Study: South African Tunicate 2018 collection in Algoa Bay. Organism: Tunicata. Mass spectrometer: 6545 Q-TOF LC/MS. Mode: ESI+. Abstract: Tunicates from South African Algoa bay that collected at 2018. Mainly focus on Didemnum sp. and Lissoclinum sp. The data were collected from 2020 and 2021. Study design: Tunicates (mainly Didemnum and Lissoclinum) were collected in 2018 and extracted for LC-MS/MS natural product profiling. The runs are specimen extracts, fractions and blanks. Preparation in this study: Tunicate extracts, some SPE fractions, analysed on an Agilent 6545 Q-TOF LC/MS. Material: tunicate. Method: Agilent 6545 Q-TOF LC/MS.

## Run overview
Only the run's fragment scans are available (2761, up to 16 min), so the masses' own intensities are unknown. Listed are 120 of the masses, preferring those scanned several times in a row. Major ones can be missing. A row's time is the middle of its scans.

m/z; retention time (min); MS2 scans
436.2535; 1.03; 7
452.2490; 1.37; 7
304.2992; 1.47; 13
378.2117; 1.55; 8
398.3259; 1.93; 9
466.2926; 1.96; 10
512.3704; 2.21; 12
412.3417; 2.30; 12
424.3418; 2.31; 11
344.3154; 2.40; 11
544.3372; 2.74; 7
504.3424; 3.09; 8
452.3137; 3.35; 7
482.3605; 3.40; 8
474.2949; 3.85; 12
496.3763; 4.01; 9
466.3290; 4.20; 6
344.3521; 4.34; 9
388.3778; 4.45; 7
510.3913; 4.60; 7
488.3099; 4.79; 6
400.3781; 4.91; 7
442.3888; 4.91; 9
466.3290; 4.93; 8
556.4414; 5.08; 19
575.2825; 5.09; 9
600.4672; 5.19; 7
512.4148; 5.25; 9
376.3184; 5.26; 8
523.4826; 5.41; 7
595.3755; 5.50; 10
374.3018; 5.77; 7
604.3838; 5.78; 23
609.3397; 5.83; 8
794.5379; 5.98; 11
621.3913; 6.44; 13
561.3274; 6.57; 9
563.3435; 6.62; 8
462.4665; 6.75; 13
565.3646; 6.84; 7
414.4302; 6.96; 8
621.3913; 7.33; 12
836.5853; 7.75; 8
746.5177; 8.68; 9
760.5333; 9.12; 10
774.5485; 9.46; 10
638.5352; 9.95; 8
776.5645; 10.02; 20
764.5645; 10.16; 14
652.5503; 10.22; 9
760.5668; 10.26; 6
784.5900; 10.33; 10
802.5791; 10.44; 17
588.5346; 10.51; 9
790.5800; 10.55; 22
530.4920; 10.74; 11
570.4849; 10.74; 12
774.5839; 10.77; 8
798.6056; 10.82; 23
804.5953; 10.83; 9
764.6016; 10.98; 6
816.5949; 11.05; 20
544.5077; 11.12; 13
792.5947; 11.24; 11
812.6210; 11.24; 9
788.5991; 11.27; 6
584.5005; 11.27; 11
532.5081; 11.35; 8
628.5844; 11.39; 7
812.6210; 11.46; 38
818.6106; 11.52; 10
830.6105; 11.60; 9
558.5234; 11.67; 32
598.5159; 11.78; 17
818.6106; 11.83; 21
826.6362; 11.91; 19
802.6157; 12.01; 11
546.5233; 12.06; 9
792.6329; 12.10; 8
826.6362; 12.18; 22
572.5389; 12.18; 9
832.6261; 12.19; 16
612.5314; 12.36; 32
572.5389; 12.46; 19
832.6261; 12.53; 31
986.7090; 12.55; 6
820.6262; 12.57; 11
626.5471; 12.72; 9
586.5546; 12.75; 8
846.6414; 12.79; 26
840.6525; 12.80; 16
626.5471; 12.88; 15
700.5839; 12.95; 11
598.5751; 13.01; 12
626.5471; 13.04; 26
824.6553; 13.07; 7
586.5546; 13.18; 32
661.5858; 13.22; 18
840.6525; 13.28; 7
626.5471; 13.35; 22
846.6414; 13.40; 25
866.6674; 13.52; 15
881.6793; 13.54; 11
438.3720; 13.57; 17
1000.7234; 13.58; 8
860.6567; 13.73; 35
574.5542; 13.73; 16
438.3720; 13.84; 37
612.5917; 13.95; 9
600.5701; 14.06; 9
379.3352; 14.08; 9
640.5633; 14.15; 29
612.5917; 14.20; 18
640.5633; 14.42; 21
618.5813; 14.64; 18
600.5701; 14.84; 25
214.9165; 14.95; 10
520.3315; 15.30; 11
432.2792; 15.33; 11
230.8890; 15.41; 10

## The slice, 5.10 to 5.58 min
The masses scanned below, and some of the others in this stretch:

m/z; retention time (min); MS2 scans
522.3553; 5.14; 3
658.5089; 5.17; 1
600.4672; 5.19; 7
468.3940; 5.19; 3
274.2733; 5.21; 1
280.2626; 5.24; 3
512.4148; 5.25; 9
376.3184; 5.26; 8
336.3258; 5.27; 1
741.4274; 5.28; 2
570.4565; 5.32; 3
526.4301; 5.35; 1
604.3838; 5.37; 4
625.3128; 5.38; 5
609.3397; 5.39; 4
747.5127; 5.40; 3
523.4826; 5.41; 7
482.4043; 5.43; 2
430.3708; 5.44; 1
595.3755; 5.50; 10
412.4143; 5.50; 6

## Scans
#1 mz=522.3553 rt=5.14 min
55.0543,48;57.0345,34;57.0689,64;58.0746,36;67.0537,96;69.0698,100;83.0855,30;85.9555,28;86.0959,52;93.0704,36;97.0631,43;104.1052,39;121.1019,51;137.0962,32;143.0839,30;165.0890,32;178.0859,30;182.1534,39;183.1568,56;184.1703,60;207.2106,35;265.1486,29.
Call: Ion formula probably C26H53NO7P+.
Peaks:
- m/z 55.0543 C4H7+
- m/z 57.0689 C4H9+
- m/z 67.0537 C5H7+
- m/z 69.0698 C5H9+
- m/z 83.0855 C6H11+
- m/z 86.0959 C5H12N+
- m/z 93.0704 C7H9+
- m/z 137.0962 C9H13O+
- m/z 178.0859 C10H12NO2+
- m/z 182.1534 C11H20NO+
- m/z 207.2106 C15H27+

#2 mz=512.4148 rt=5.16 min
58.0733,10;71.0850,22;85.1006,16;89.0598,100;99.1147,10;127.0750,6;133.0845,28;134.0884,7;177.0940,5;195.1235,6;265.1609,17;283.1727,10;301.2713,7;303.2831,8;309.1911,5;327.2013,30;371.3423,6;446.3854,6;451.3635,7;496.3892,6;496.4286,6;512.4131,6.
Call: Likely formula C26H54O8 ([M+NH4]+, ion C26H58NO8+).
Peaks:
- m/z 71.0850 C5H11+
- m/z 85.1006 C6H13+
- m/z 89.0598 C4H9O2+
- m/z 127.0750 C7H11O2+
- m/z 133.0845 C6H13O3+
- m/z 283.1727 C12H27O7+
- m/z 327.2013 C14H31O8+
- m/z 451.3635 C24H51O7+
- m/z 512.4131 precursor
Structure candidates for C26H54O8 [M+NH4]+, most likely first:
- Dodecylheptaglycol, CCCCCCCCCCCCOCCOCCOCCOCCOCCOCCOCCO, p=0.38
- CCCCCCOCCOCCOCCOCCOCCOCCOCCOCCCCCC, p=0.04
- CCCCCCCOCCOCCOCCOCCOCCOCCOCCOCCCCC, p=0.03
- something else, p=0.55

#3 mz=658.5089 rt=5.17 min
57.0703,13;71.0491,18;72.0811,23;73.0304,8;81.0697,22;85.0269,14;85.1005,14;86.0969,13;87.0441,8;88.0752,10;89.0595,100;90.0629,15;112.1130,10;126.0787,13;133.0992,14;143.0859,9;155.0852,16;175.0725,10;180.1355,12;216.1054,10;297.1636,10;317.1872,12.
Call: Ion formula probably C33H72NO11+.
Peaks:
- m/z 57.0703 C4H9+
- m/z 71.0491 C4H7O+
- m/z 81.0697 C6H9+
- m/z 85.1005 C6H13+
- m/z 87.0441 C4H7O2+
- m/z 89.0595 C4H9O2+
- m/z 143.0859 C11H11+
- m/z 155.0852 C12H11+

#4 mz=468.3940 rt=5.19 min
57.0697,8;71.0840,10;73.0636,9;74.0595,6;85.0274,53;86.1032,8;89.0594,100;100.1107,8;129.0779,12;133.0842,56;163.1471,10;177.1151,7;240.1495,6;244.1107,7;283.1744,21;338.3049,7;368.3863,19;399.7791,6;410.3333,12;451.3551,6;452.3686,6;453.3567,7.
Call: Fragments with one fitting formula: 163.1471 C12H19+, 89.0594 C4H9O2+, 85.0274 C4H5O2+, 74.0595 C3H8NO+, 57.0697 C4H9+. Commonly read as 89.0594 (polyethylene glycol unit), though other structures fit.

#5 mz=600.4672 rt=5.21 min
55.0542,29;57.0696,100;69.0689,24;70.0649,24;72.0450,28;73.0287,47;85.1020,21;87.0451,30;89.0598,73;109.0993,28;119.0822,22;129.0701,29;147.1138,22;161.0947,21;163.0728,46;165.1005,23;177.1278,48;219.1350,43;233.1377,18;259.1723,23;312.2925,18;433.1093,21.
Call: Ion formula C30H66NO10+; adduct and structure open.

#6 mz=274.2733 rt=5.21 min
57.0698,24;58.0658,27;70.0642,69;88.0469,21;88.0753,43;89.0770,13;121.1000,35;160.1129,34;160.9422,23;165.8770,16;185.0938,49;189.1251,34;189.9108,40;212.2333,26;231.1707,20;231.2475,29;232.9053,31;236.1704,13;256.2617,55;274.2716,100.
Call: Ion formula C16H36NO2+; adduct and structure open.

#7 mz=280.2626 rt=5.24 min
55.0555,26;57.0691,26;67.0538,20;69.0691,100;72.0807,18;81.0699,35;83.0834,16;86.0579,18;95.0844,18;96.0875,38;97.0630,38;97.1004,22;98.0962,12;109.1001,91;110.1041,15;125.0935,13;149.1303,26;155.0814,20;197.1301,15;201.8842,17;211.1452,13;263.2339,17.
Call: A weak lead: FA 18:2 amide, C18H33NO, [M+H]+.
Peaks:
- m/z 57.0691 C4H9+
- m/z 67.0538 C5H7+
- m/z 69.0691 C5H9+
- m/z 72.0807 C4H10N+
- m/z 81.0699 C6H9+
- m/z 95.0844 C7H11+
- m/z 97.1004 C7H13+
- m/z 98.0962 C6H12N+
- m/z 109.1001 C8H13+

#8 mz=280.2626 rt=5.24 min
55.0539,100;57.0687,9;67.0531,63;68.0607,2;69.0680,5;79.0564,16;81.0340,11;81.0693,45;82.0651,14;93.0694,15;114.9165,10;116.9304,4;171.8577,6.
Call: Ion formula C18H34NO+; adduct and structure open.
Peaks:
- m/z 55.0539 C4H7+
- m/z 57.0687 C4H9+
- m/z 67.0531 C5H7+
- m/z 81.0340 C5H5O+
- m/z 81.0693 C6H9+
- m/z 82.0651 C5H8N+
- m/z 93.0694 C7H9+

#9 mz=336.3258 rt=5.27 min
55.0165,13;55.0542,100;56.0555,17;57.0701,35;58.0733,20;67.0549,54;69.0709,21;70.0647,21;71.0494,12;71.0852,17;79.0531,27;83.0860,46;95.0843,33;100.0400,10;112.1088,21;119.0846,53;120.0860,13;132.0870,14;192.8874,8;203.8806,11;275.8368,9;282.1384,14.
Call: Ion formula C22H42NO+; adduct and structure open.
Peaks:
- m/z 55.0542 C4H7+
- m/z 57.0701 C4H9+
- m/z 67.0549 C5H7+
- m/z 70.0647 C4H8N+
- m/z 71.0494 C4H7O+
- m/z 71.0852 C5H11+
- m/z 79.0531 C6H7+
- m/z 83.0860 C6H11+
- m/z 95.0843 C7H11+
- m/z 119.0846 C9H11+

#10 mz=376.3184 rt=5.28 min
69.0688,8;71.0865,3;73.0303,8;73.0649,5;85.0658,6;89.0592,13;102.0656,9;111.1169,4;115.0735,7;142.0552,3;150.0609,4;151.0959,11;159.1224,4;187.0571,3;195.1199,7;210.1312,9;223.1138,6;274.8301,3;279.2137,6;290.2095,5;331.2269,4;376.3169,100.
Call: Fragments with one fitting formula: 111.1169 C8H15+, 102.0656 C3H8N3O+, 89.0592 C4H9O2+, 73.0649 C4H9O+, 69.0688 C5H9+. Commonly read as 89.0592 (polyethylene glycol unit), though other structures fit.

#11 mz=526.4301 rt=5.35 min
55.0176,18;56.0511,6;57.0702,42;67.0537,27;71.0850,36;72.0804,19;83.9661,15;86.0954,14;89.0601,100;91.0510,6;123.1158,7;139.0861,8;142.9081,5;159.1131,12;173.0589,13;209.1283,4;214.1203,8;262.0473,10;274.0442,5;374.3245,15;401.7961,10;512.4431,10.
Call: Ion formula probably C27H60NO8+. This scan alone may not settle the call.
Peaks:
- m/z 55.0176 C3H3O+
- m/z 57.0702 C4H9+
- m/z 67.0537 C5H7+
- m/z 71.0850 C5H11+
- m/z 123.1158 C9H15+
Structure candidates for C27H56O8 [M+NH4]+, most likely first:
- CCCCCCCCCCCCCOCCOCCOCCOCCOCCOCCOCCO, p=0.24
- CCCCCCCOCCOCCOCCOCCOCCOCCOCCOCCCCCC, p=0.03
- something else, p=0.73

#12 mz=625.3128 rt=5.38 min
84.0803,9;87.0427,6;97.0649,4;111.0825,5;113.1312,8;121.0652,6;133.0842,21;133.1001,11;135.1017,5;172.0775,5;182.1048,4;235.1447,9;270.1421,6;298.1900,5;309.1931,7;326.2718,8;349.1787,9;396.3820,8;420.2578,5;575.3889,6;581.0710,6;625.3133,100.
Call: Fragments with one fitting formula: 135.1017 C6H15O3+, 133.1001 C10H13+, 121.0652 C8H9O+, 113.1312 C8H17+, 97.0649 C6H9O+, 84.0803 C5H10N+. Commonly read as 84.0803 (lysine or pipecolate immonium), though other structures fit.

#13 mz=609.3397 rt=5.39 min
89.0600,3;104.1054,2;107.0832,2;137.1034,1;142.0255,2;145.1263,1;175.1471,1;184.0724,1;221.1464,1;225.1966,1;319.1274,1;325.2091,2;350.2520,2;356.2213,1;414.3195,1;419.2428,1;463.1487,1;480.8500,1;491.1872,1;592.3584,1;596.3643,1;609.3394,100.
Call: Fragments with one fitting formula: 89.0600 C4H9O2+. Commonly read as 89.0600 (polyethylene glycol unit), though other structures fit.

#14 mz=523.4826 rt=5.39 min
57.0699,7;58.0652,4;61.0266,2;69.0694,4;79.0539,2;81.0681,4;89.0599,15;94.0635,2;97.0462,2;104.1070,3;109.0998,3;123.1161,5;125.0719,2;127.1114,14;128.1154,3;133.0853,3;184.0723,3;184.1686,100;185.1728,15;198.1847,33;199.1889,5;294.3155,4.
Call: Tentative formulas, best first: C32H63N2O3+ 0.68. If right, neutral C32H62N2O3, [M+H]+. Assuming C32H63N2O3+: peaks explained: 198.1847 C12H24NO+, 184.1686 C11H22NO+, 127.1114 C8H15O+, 123.1161 C9H15+, 58.0652 C3H8N+, 57.0699 C4H9+.

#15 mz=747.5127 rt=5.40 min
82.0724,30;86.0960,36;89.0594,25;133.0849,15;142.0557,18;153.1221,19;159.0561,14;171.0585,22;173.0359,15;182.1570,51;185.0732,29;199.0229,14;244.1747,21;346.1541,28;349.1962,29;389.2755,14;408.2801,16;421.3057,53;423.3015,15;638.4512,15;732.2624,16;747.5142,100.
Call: Fragments with one fitting formula: 89.0594 C4H9O2+, 86.0960 C5H12N+. Commonly read as 89.0594 (polyethylene glycol unit), 86.0960 (leucine or isoleucine immonium), though other structures fit.

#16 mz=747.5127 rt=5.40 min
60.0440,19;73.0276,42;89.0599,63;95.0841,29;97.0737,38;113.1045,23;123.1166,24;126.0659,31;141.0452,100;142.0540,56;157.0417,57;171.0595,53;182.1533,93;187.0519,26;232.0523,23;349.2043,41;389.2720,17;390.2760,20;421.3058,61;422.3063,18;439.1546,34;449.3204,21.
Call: Fragments with one fitting formula: 123.1166 C9H15+, 89.0599 C4H9O2+, 73.0276 C3H5O2+, 60.0440 C2H6NO+. Commonly read as 89.0599 (polyethylene glycol unit), though other structures fit.

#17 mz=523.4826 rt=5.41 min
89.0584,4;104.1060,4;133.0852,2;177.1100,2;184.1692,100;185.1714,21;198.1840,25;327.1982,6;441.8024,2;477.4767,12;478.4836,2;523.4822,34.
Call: Neutral losses: CH2O2 to 477.4767. Tentative formulas, best first: C32H63N2O3+ 0.92. If right, neutral C32H62N2O3, [M+H]+. Assuming C32H63N2O3+: peaks explained: 477.4767 C31H61N2O+, 198.1840 C12H24NO+, 184.1692 C11H22NO+.

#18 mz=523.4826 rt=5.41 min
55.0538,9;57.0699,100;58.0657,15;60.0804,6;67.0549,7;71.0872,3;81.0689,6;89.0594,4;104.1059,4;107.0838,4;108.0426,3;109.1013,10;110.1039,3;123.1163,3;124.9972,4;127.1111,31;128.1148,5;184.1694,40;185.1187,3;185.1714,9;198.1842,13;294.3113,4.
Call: Tentative formulas, best first: C32H63N2O3+ 0.70. If right, neutral C32H62N2O3, [M+H]+. Assuming C32H63N2O3+: assigned product ions: 198.1842 C12H24NO+, 184.1694 C11H22NO+, 127.1111 C8H15O+, 109.1013 C8H13+, 104.1059 C5H14NO+, 81.0689 C6H9+, 67.0549 C5H7+, 60.0804 C3H10N+, 58.0657 C3H8N+, 57.0699 C4H9+, 55.0538 C4H7+.

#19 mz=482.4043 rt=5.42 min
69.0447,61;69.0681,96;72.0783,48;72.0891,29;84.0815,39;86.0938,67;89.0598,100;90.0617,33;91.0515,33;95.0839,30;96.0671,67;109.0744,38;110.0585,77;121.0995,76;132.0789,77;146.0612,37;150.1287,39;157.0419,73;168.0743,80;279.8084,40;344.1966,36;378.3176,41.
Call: Ion formula C25H56NO7+; adduct and structure open. This scan alone may not settle the call. Some main peaks are unassigned, so the spectrum may be mixed.

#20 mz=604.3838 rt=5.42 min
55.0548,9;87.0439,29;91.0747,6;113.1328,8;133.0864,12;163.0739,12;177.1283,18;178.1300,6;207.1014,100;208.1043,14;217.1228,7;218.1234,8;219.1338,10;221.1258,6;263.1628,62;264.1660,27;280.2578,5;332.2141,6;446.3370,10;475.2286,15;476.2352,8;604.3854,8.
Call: Likely Cc1cc(CCC(=O)OCCOCCOCCOC(=O)CCc2cc(C)c(O)c(C(C)(C)C)c2)cc(C(C)(C)C)c1O (C34H50O8, [M+NH4]+). Likely class: Benzene and substituted derivatives.
Peaks:
- m/z 55.0548 C4H7+
- m/z 87.0439 C4H7O2+
- m/z 91.0747 C4H11O2+
- m/z 113.1328 C8H17+
- m/z 163.0739 C10H11O2+
- m/z 207.1014 C12H15O3+
- m/z 263.1628 C16H23O3+ from *CCOC(=O)CCc1cc(C)c(O)c(C(C)(C)C)c1
- m/z 475.2286 C26H35O8+
- m/z 604.3854 precursor
Structure candidates for C34H50O8 [M+NH4]+, most likely first:
- Cc1cc(CCC(=O)OCCOCCOCCOC(=O)CCc2cc(C)c(O)c(C(C)(C)C)c2)cc(C(C)(C)C)c1O, p=0.70
- Cc1cc(O)c(C(C)(C)C)cc1CCC(=O)OCCOCCOCCOC(=O)CCc1cc(C(C)(C)C)c(O)cc1C, p=0.05
- something else, p=0.25

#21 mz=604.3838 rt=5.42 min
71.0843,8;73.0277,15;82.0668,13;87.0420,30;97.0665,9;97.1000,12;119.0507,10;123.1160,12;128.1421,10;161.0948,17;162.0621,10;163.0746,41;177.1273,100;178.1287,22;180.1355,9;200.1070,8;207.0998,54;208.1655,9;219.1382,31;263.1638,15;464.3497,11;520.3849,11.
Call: [M+NH4]+ of C34H50O8; best candidate, uncertain: Cc1cc(CCC(=O)OCCOCCOCCOC(=O)CCc2cc(C)c(O)c(C(C)(C)C)c2)cc(C(C)(C)C)c1O. Likely class: Benzene and substituted derivatives.
Peaks:
- m/z 71.0843 C5H11+
- m/z 73.0277 C3H5O2+
- m/z 97.1000 C7H13+
- m/z 123.1160 C9H15+
- m/z 161.0948 C11H13O+
- m/z 163.0746 C10H11O2+
- m/z 177.1273 C12H17O+
- m/z 200.1070 C13H14NO+
- m/z 207.0998 C12H15O3+
- m/z 219.1382 C14H19O2+
- m/z 263.1638 C16H23O3+
- m/z 464.3497 C31H46NO2+
Structure candidates for C34H50O8 [M+NH4]+, most likely first:
- Cc1cc(CCC(=O)OCCOCCOCCOC(=O)CCc2cc(C)c(O)c(C(C)(C)C)c2)cc(C(C)(C)C)c1O, p=0.52
- something else, p=0.48

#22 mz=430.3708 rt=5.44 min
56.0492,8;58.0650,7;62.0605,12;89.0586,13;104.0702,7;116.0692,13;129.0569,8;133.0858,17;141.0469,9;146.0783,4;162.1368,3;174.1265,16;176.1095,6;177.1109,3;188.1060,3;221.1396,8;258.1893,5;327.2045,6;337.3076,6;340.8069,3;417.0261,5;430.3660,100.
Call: Fragments with one fitting formula: 174.1265 C12H16N+, 133.0858 C6H13O3+, 104.0702 C4H10NO2+, 89.0586 C4H9O2+, 62.0605 C2H8NO+, 58.0650 C3H8N+, 56.0492 C3H6N+. Commonly read as 133.0858 (polyethylene glycol unit), 89.0586 (polyethylene glycol unit), though other structures fit.

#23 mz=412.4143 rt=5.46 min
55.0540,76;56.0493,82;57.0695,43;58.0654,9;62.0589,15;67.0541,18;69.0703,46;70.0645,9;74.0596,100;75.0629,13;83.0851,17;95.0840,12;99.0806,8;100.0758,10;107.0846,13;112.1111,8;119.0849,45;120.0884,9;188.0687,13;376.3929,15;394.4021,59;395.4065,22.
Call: Likely formula C26H53NO2 ([M+H]+, ion C26H54NO2+). This scan alone may not settle the call.
Peaks:
- m/z 55.0540 C4H7+
- m/z 56.0493 C3H6N+
- m/z 57.0695 C4H9+
- m/z 58.0654 C3H8N+
- m/z 62.0589 C2H8NO+
- m/z 67.0541 C5H7+
- m/z 69.0703 C5H9+
- m/z 70.0645 C4H8N+
- m/z 74.0596 C3H8NO+
- m/z 83.0851 C6H11+
- m/z 99.0806 C6H11O+
- m/z 100.0758 C5H10NO+
- m/z 107.0846 C8H11+
- m/z 112.1111 C7H14N+
- m/z 119.0849 C9H11+
- m/z 376.3929 C26H50N+
- m/z 394.4021 C26H52NO+

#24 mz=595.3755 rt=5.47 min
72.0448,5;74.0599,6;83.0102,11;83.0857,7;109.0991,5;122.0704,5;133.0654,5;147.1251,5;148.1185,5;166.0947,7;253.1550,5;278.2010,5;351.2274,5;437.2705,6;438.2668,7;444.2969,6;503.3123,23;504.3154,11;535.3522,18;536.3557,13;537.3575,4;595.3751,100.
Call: Ion formula probably C38H52NaO4+. This scan alone may not settle the call.
Peaks:
- m/z 83.0102 C2H4NaO2+
- m/z 83.0857 C6H11+
- m/z 253.1550 C16H22NaO+
- m/z 278.2010 C21H26+•
- m/z 351.2274 C22H32NaO2+
- m/z 444.2969 C29H41NaO2+•
- m/z 535.3522 C36H48NaO2+
- m/z 595.3751 precursor

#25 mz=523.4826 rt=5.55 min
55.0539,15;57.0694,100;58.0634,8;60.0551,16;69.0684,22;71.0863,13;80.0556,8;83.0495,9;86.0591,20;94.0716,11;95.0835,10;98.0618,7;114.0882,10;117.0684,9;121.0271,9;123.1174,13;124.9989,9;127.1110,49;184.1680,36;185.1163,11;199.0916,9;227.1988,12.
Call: Tentative formulas, best first: C32H63N2O3+ 0.51. If right, neutral C32H62N2O3, [M+H]+. Assuming C32H63N2O3+: assigned ions: 227.1988 C14H27O2+, 185.1163 C10H17O3+, 184.1680 C11H22NO+, 127.1110 C8H15O+, 121.0271 C7H5O2+, 86.0591 C4H8NO+, 83.0495 C5H7O+, 57.0694 C4H9+, 55.0539 C4H7+.

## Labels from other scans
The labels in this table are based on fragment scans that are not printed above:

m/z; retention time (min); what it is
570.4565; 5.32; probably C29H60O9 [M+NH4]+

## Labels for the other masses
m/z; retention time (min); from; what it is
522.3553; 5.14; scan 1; tentatively C26H53NO7P+
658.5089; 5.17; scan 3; tentatively C33H72NO11+
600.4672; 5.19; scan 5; probably C30H66NO10+
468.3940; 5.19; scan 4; unassigned
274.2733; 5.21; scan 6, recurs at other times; probably C16H36NO2+ (perhaps background, or a peak's tail)
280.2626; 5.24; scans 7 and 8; tentatively FA 18:2 amide, C18H33NO [M+H]+
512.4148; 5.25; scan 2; probably C26H54O8 [M+NH4]+
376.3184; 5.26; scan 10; unassigned
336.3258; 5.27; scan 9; C22H42NO+
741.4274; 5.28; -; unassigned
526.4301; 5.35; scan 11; tentatively C27H60NO8+
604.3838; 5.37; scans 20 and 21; likely Cc1cc(CCC(=O)OCCOCCOCCOC(=O)CCc2cc(C)c(O)c(C(C)(C)C)c2)cc(C(C)(C)C)c1O, C34H50O8 [M+NH4]+, usually a lab contaminant
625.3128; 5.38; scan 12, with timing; probably [M+K]+ of the molecule that gives 604.3838 (C34H50O8), usually a lab contaminant
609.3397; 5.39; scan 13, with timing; probably [M+Na]+ of the molecule that gives 604.3838 (C34H50O8), usually a lab contaminant
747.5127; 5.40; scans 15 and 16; unassigned
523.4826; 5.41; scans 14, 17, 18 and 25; unassigned
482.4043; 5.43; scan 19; probably C25H56NO7+ (the spectrum may be mixed)
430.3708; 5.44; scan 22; unassigned
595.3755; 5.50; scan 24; tentatively C38H52NaO4+
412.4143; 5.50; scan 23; probably C26H53NO2 [M+H]+

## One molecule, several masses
- At 5.37 min, 3 masses probably come from one molecule, likely Cc1cc(CCC(=O)OCCOCCOCCOC(=O)CCc2cc(C)c(O)c(C(C)(C)C)c2)cc(C(C)(C)C)c1O (C34H50O8), usually a lab contaminant: 604.3838 [M+NH4]+, 609.3397 [M+Na]+ and 625.3128 [M+K]+.